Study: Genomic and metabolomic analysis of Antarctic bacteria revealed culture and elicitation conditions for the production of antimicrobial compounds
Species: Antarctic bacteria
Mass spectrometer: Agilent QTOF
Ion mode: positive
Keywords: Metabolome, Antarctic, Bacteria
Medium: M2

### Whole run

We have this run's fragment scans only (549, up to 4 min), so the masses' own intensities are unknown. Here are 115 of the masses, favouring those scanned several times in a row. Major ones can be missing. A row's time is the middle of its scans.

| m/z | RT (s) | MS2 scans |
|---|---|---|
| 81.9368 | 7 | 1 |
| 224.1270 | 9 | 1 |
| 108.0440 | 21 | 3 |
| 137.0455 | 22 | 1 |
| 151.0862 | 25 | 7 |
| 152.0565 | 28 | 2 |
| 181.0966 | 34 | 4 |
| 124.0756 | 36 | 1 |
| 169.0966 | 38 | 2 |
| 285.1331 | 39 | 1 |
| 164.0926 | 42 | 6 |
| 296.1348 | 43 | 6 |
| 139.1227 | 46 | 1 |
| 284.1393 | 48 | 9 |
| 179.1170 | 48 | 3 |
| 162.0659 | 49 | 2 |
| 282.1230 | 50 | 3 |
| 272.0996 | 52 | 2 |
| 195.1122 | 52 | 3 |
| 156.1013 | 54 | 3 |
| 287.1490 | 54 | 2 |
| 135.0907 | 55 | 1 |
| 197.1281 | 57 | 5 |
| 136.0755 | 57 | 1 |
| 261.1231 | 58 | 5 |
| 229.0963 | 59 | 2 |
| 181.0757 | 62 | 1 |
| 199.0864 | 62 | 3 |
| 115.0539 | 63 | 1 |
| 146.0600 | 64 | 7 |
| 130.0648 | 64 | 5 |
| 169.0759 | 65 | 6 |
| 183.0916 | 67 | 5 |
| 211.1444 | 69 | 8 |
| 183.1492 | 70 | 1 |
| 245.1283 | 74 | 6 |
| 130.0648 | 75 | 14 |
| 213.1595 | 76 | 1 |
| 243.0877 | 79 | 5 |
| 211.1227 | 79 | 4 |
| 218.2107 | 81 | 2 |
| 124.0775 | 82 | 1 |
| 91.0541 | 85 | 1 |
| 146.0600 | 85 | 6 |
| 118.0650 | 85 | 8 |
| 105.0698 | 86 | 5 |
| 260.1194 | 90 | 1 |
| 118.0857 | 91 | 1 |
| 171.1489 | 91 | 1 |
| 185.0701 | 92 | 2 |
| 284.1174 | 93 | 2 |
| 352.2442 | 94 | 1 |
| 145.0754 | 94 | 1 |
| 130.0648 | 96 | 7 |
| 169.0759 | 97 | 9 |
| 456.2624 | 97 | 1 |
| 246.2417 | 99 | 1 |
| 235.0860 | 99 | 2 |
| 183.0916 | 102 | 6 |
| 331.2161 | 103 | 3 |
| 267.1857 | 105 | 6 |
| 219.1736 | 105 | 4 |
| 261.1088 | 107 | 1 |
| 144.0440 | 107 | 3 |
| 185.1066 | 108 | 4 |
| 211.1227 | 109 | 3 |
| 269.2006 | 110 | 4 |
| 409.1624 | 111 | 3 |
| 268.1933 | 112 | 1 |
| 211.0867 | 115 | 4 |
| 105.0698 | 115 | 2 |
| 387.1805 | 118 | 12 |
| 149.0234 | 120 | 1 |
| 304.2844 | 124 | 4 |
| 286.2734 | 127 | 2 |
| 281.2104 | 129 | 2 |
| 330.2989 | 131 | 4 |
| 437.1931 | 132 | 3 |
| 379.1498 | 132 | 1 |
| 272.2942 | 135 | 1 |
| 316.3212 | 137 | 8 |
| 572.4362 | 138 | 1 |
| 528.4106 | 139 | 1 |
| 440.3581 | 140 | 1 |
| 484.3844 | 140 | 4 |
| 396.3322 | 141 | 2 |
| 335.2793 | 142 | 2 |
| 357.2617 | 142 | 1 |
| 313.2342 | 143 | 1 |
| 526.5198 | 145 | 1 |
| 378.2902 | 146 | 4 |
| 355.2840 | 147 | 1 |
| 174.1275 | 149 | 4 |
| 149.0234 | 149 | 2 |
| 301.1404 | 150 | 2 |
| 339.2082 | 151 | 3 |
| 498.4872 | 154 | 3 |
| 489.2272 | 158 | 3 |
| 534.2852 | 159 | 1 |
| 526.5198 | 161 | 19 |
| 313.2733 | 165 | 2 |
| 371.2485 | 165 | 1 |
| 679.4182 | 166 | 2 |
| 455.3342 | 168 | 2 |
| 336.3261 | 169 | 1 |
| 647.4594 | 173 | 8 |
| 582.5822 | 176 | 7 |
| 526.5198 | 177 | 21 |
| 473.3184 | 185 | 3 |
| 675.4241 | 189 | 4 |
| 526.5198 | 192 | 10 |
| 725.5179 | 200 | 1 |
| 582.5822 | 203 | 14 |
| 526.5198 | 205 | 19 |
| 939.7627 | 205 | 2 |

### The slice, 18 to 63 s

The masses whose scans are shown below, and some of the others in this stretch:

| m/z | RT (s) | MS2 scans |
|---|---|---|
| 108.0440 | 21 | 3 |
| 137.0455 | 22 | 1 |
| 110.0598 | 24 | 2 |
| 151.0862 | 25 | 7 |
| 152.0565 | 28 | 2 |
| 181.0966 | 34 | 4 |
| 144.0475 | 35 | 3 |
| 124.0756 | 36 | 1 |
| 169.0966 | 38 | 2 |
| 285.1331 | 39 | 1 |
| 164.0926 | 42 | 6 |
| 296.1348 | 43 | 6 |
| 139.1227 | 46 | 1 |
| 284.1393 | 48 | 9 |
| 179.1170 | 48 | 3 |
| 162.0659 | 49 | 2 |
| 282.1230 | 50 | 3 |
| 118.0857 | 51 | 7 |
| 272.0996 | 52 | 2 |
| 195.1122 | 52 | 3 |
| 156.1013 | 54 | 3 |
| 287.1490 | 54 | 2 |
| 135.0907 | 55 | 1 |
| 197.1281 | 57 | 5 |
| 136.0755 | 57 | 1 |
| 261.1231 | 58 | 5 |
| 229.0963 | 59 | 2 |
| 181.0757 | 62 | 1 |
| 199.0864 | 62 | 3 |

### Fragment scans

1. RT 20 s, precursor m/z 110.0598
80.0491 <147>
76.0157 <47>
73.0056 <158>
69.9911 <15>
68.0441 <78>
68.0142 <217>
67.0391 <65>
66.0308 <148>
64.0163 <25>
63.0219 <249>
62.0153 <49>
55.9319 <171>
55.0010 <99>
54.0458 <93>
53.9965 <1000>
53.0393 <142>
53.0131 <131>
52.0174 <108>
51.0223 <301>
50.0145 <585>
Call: Ion C6H8NO+, likely [M+H]+ of C6H7NO; structure open.
Assigned peaks:
51.0223: C4H3+ (C2H5NO lost)
53.0393: C4H5+ (C2H3NO lost)
53.9965: C2NO+ (C4H8 lost)
63.0219: C5H3+ (CH5NO lost)
68.0142: C3H2NO+ (C3H6 lost)
80.0491: C5H6N+ (CH2O lost)

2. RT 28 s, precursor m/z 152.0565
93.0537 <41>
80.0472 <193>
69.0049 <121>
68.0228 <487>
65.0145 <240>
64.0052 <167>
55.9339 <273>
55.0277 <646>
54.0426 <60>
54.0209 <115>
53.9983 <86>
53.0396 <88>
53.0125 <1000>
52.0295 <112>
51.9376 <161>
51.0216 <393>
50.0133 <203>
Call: Composition C5H6N5O+; not identified further.
Assigned peaks:
53.0125: C2HN2+ (C3H5N3O lost)
53.9983: C2NO+ (C3H6N4 lost)
55.0277: C2H3N2+ (C3H3N3O lost)
65.0145: C3HN2+ (C2H5N3O lost)

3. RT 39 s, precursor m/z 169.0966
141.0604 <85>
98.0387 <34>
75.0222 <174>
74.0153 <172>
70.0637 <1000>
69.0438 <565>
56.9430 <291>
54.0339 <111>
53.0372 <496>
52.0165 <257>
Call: Ion C8H13N2O2+, likely [M+H]+ of C8H12N2O2; structure open.
Chance of each structure for C8H12N2O2 [M+H]+:
ethyl 2-cyanopyrrolidine-1-carboxylate, CCOC(=O)N1CCCC1C#N, p=0.32
ethyl N-(1-cyanocyclobutyl)carbamate, CCOC(=O)NC1(C#N)CCC1, p=0.04
not listed, p=0.64
Assigned peaks:
52.0165: C3H2N+
53.0372: C4H5+
54.0339: C3H4N+
69.0438: C3H5N2+
70.0637: C4H8N+ (C4H5NO2 lost)

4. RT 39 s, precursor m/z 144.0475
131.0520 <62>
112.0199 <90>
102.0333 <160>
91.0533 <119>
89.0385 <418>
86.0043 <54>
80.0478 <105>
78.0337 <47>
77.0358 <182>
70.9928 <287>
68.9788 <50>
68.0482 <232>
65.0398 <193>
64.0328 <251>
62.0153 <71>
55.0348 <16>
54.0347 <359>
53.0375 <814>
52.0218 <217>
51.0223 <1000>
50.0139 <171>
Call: Ion C6H10NOS+, likely [M+H]+ of C6H9NOS; structure open.
Chance of each structure for C6H9NOS [M+H]+:
1-isothiocyanato-2-methoxycyclobutane, COC1CCC1N=C=S, p=0.06
Raphanusamide, COC=C1CCNC1=S, p=0.05
not listed, p=0.89
Assigned peaks:
51.0223: C4H3+ (C2H7NOS lost)
53.0375: C4H5+ (C2H5NOS lost)
54.0347: C3H4N+ (C3H6OS lost)
65.0398: C5H5+ (CH5NOS lost)
68.0482: C4H6N+ (C2H4OS lost)
68.9788: C3HS+ (C3H9NO lost)
78.0337: C5H4N+
80.0478: C5H6N+ (CH4OS lost)
86.0043: C3H4NS+ (C3H6O lost)
112.0199: C5H6NS+ (CH4O lost)

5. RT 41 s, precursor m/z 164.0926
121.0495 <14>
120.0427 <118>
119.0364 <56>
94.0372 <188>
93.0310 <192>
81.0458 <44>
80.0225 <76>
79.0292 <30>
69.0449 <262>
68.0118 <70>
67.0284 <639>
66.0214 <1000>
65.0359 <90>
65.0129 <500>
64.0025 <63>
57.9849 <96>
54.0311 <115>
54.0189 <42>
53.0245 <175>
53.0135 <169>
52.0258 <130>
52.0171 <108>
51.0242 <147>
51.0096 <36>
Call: Composition C7H10N5+; not identified further.
Assigned peaks:
51.0242: C4H3+
52.0171: C3H2N+
53.0135: C2HN2+
65.0129: C3HN2+ (C4H9N3 lost)
67.0284: C3H3N2+ (C4H7N3 lost)
69.0449: C3H5N2+ (C4H5N3 lost)
80.0225: C3H2N3+ (C4H8N2 lost)
81.0458: C4H5N2+ (C3H5N3 lost)
119.0364: C5H3N4+ (C2H7N lost)

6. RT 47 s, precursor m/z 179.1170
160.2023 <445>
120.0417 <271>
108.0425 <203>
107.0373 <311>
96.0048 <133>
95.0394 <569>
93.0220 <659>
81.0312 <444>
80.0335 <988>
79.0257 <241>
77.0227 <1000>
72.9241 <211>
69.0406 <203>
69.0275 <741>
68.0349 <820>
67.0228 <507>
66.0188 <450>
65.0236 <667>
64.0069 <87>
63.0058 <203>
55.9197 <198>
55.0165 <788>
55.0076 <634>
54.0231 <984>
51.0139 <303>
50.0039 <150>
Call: Tentative composition C10H15N2O+. A better scan would help confirm this. Much of the strong signal is not assigned to this ion.

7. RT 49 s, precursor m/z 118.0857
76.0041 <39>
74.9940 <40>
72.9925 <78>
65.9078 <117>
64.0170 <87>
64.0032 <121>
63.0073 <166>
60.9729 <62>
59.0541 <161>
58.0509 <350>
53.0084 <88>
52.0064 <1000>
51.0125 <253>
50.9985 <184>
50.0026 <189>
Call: Tentative composition C5H12NO2+. A better scan would help confirm this. Much of the strong signal is not assigned to this ion.

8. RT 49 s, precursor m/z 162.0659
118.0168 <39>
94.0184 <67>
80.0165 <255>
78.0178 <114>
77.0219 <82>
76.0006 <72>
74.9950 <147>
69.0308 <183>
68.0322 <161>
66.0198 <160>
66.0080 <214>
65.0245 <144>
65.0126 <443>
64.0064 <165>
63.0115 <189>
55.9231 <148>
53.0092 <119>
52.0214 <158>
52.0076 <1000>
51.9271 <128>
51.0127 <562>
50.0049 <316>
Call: Composition C8H8N3O+; not identified further. A better scan would help confirm this. Much of the strong signal is not assigned to this ion.

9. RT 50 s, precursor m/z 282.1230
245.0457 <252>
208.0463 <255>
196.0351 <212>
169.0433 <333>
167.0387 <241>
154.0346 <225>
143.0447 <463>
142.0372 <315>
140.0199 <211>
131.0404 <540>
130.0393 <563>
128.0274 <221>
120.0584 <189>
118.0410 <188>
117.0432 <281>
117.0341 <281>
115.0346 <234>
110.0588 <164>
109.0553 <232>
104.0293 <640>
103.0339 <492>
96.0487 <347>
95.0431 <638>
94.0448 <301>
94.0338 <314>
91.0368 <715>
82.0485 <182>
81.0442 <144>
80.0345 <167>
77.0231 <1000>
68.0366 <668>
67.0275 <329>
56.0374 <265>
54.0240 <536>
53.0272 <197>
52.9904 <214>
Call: Tentative composition C16H16N3O2+. A better scan would help confirm this. Much of the strong signal is not assigned to this ion.

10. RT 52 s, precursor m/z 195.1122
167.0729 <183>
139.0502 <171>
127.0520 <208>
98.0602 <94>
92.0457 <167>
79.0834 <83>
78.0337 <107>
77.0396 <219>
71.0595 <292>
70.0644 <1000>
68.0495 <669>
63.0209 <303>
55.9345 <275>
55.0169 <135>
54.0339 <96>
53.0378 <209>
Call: [M+H]+ of C10H14N2O2; a weak lead is O=C1C2CCCN2C(=O)C2CCCN12 or something close to it. A better scan would help confirm this.
Assigned peaks:
53.0378: C4H5+
54.0339: C3H4N+
55.0169: C3H3O+
68.0495: C4H6N+
70.0644: C4H8N+
71.0595: C3H7N2+
77.0396: C6H5+
78.0337: C5H4N+
98.0602: C5H8NO+ (C5H7NO lost)
139.0502: C6H7N2O2+ (C4H8 lost)

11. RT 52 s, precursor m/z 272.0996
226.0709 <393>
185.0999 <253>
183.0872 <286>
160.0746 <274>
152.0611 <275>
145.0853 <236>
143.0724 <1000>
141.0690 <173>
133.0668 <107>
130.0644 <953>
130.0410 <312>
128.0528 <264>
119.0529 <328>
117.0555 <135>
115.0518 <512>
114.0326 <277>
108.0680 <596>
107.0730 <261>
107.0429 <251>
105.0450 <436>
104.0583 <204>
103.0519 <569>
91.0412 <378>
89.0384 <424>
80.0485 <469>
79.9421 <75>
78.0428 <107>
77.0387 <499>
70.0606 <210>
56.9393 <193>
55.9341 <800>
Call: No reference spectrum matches. Formula: undetermined. Low-mass fragments fit 89.0384 C7H5+, 77.0387 C6H5+.

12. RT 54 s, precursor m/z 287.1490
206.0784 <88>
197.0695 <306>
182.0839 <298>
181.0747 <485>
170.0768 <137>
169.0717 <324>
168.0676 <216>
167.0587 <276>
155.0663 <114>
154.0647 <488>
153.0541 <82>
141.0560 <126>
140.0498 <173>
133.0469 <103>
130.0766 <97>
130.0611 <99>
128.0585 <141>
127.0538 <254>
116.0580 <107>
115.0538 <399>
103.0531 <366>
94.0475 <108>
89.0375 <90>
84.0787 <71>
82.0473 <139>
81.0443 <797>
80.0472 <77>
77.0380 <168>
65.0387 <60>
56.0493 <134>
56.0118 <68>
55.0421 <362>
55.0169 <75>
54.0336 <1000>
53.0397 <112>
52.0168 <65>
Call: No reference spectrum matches. Formula candidates: C15H19N4O2+ 0.52. The first would be C15H18N4O2 as [M+H]+. Assuming C15H19N4O2+: assigned product ions: 197.0695 C12H9N2O+, 181.0747 C12H9N2+, 169.0717 C6H9N4O2+, 167.0587 C11H7N2+, 154.0647 C11H8N+, 140.0498 C10H6N+, 130.0611 C4H8N3O2+, 127.0538 C10H7+, 115.0538 C9H7+, 103.0531 C8H7+, 89.0375 C7H5+, 81.0443 C4H5N2+, 77.0380 C6H5+, 65.0387 C5H5+, 56.0493 C3H6N+, 55.0169 C3H3O+, 54.0336 C3H4N+, 53.0397 C4H5+, 52.0168 C3H2N+.

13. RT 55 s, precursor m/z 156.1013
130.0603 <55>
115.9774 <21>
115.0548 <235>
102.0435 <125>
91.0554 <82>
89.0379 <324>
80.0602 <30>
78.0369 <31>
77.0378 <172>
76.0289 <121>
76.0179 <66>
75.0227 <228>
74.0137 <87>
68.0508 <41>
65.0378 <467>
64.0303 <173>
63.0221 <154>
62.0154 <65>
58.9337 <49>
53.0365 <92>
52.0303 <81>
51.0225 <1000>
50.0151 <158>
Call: Composition C8H14NO2+; not identified further.
Assigned peaks:
51.0225: C4H3+
63.0221: C5H3+
65.0378: C5H5+ (C3H9NO2 lost)
68.0508: C4H6N+ (C4H8O2 lost)
77.0378: C6H5+
89.0379: C7H5+
91.0554: C7H7+

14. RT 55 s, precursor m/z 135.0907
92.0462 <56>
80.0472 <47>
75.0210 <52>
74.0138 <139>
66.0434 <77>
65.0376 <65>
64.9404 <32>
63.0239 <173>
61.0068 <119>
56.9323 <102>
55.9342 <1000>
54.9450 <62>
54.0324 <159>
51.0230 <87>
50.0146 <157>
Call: Tentative composition C8H11N2+. A better scan would help confirm this. Much of the strong signal is not assigned to this ion.

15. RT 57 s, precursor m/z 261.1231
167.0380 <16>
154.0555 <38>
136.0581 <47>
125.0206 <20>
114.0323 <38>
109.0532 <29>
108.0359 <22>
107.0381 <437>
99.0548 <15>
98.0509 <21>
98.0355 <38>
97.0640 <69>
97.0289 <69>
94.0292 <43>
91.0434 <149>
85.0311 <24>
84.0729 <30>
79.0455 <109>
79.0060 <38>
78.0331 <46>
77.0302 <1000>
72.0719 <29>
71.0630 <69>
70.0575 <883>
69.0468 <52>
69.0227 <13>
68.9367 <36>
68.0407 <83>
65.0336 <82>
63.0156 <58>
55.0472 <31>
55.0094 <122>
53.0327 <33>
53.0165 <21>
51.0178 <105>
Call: Tentative composition C14H17N2O3+. A better scan would help confirm this. Much of the strong signal is not assigned to this ion.

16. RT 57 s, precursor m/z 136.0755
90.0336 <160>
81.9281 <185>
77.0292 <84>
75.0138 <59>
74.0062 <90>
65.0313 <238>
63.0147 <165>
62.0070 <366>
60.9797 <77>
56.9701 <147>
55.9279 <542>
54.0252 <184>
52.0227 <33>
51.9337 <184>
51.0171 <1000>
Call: Tentative composition C8H10NO+. Much of the strong signal is not assigned to this ion.

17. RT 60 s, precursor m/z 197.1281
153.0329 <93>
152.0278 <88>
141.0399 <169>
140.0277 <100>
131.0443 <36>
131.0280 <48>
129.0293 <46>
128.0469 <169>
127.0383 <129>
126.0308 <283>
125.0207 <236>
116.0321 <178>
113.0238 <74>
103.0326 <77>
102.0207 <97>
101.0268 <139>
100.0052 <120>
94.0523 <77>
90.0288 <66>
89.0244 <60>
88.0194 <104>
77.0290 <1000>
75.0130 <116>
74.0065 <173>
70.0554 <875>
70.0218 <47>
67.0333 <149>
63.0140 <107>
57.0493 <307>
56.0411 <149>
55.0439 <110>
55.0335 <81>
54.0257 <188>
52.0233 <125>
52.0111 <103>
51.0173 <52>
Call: Tentative composition C10H17N2O2+. A better scan would help confirm this. Much of the strong signal is not assigned to this ion.

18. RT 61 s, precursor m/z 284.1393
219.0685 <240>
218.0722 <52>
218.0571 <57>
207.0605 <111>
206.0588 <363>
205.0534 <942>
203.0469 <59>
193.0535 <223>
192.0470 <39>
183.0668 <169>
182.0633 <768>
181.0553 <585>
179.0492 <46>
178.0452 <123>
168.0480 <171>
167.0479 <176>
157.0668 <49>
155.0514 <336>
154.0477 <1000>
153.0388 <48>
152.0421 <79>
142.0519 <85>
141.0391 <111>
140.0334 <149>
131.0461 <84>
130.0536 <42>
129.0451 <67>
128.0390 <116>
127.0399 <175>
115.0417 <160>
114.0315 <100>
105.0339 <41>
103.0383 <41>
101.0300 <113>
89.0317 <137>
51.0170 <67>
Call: Composition C16H18N3O2+; not identified further. A better scan would help confirm this. Much of the strong signal is not assigned to this ion.

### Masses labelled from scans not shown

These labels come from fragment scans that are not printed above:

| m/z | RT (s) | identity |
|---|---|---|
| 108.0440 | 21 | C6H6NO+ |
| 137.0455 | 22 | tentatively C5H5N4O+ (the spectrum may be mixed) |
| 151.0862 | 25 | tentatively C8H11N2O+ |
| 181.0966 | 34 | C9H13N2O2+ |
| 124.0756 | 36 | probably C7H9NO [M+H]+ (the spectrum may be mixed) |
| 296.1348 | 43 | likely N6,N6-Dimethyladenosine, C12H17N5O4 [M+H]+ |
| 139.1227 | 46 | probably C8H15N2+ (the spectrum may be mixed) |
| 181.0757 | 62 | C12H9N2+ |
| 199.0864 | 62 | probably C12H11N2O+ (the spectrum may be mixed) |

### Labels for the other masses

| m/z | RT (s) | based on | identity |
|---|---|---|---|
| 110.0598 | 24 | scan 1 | probably C6H7NO [M+H]+ |
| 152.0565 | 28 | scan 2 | C5H6N5O+ |
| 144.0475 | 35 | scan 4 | probably C6H9NOS [M+H]+ |
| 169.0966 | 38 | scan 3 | probably C8H12N2O2 [M+H]+ |
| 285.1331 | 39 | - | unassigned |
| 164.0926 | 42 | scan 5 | C7H10N5+ |
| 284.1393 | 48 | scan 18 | probably C16H18N3O2+ (the spectrum may be mixed) |
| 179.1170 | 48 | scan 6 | tentatively C10H15N2O+ (the spectrum may be mixed) |
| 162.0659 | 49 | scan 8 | probably C8H8N3O+ (the spectrum may be mixed) |
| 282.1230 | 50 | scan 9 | tentatively C16H16N3O2+ (the spectrum may be mixed) |
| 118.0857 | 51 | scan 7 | tentatively C5H12NO2+ (the spectrum may be mixed) |
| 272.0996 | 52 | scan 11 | unassigned |
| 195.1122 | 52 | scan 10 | tentatively O=C1C2CCCN2C(=O)C2CCCN12 or an isomer, C10H14N2O2 [M+H]+ |
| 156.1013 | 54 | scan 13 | C8H14NO2+ |
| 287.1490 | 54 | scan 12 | unassigned |
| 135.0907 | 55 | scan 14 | tentatively C8H11N2+ (the spectrum may be mixed) |
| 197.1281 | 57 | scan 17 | tentatively C10H17N2O2+ (the spectrum may be mixed) |
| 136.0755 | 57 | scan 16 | tentatively C8H10NO+ (the spectrum may be mixed) |
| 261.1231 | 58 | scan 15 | tentatively C14H17N2O3+ (the spectrum may be mixed) |
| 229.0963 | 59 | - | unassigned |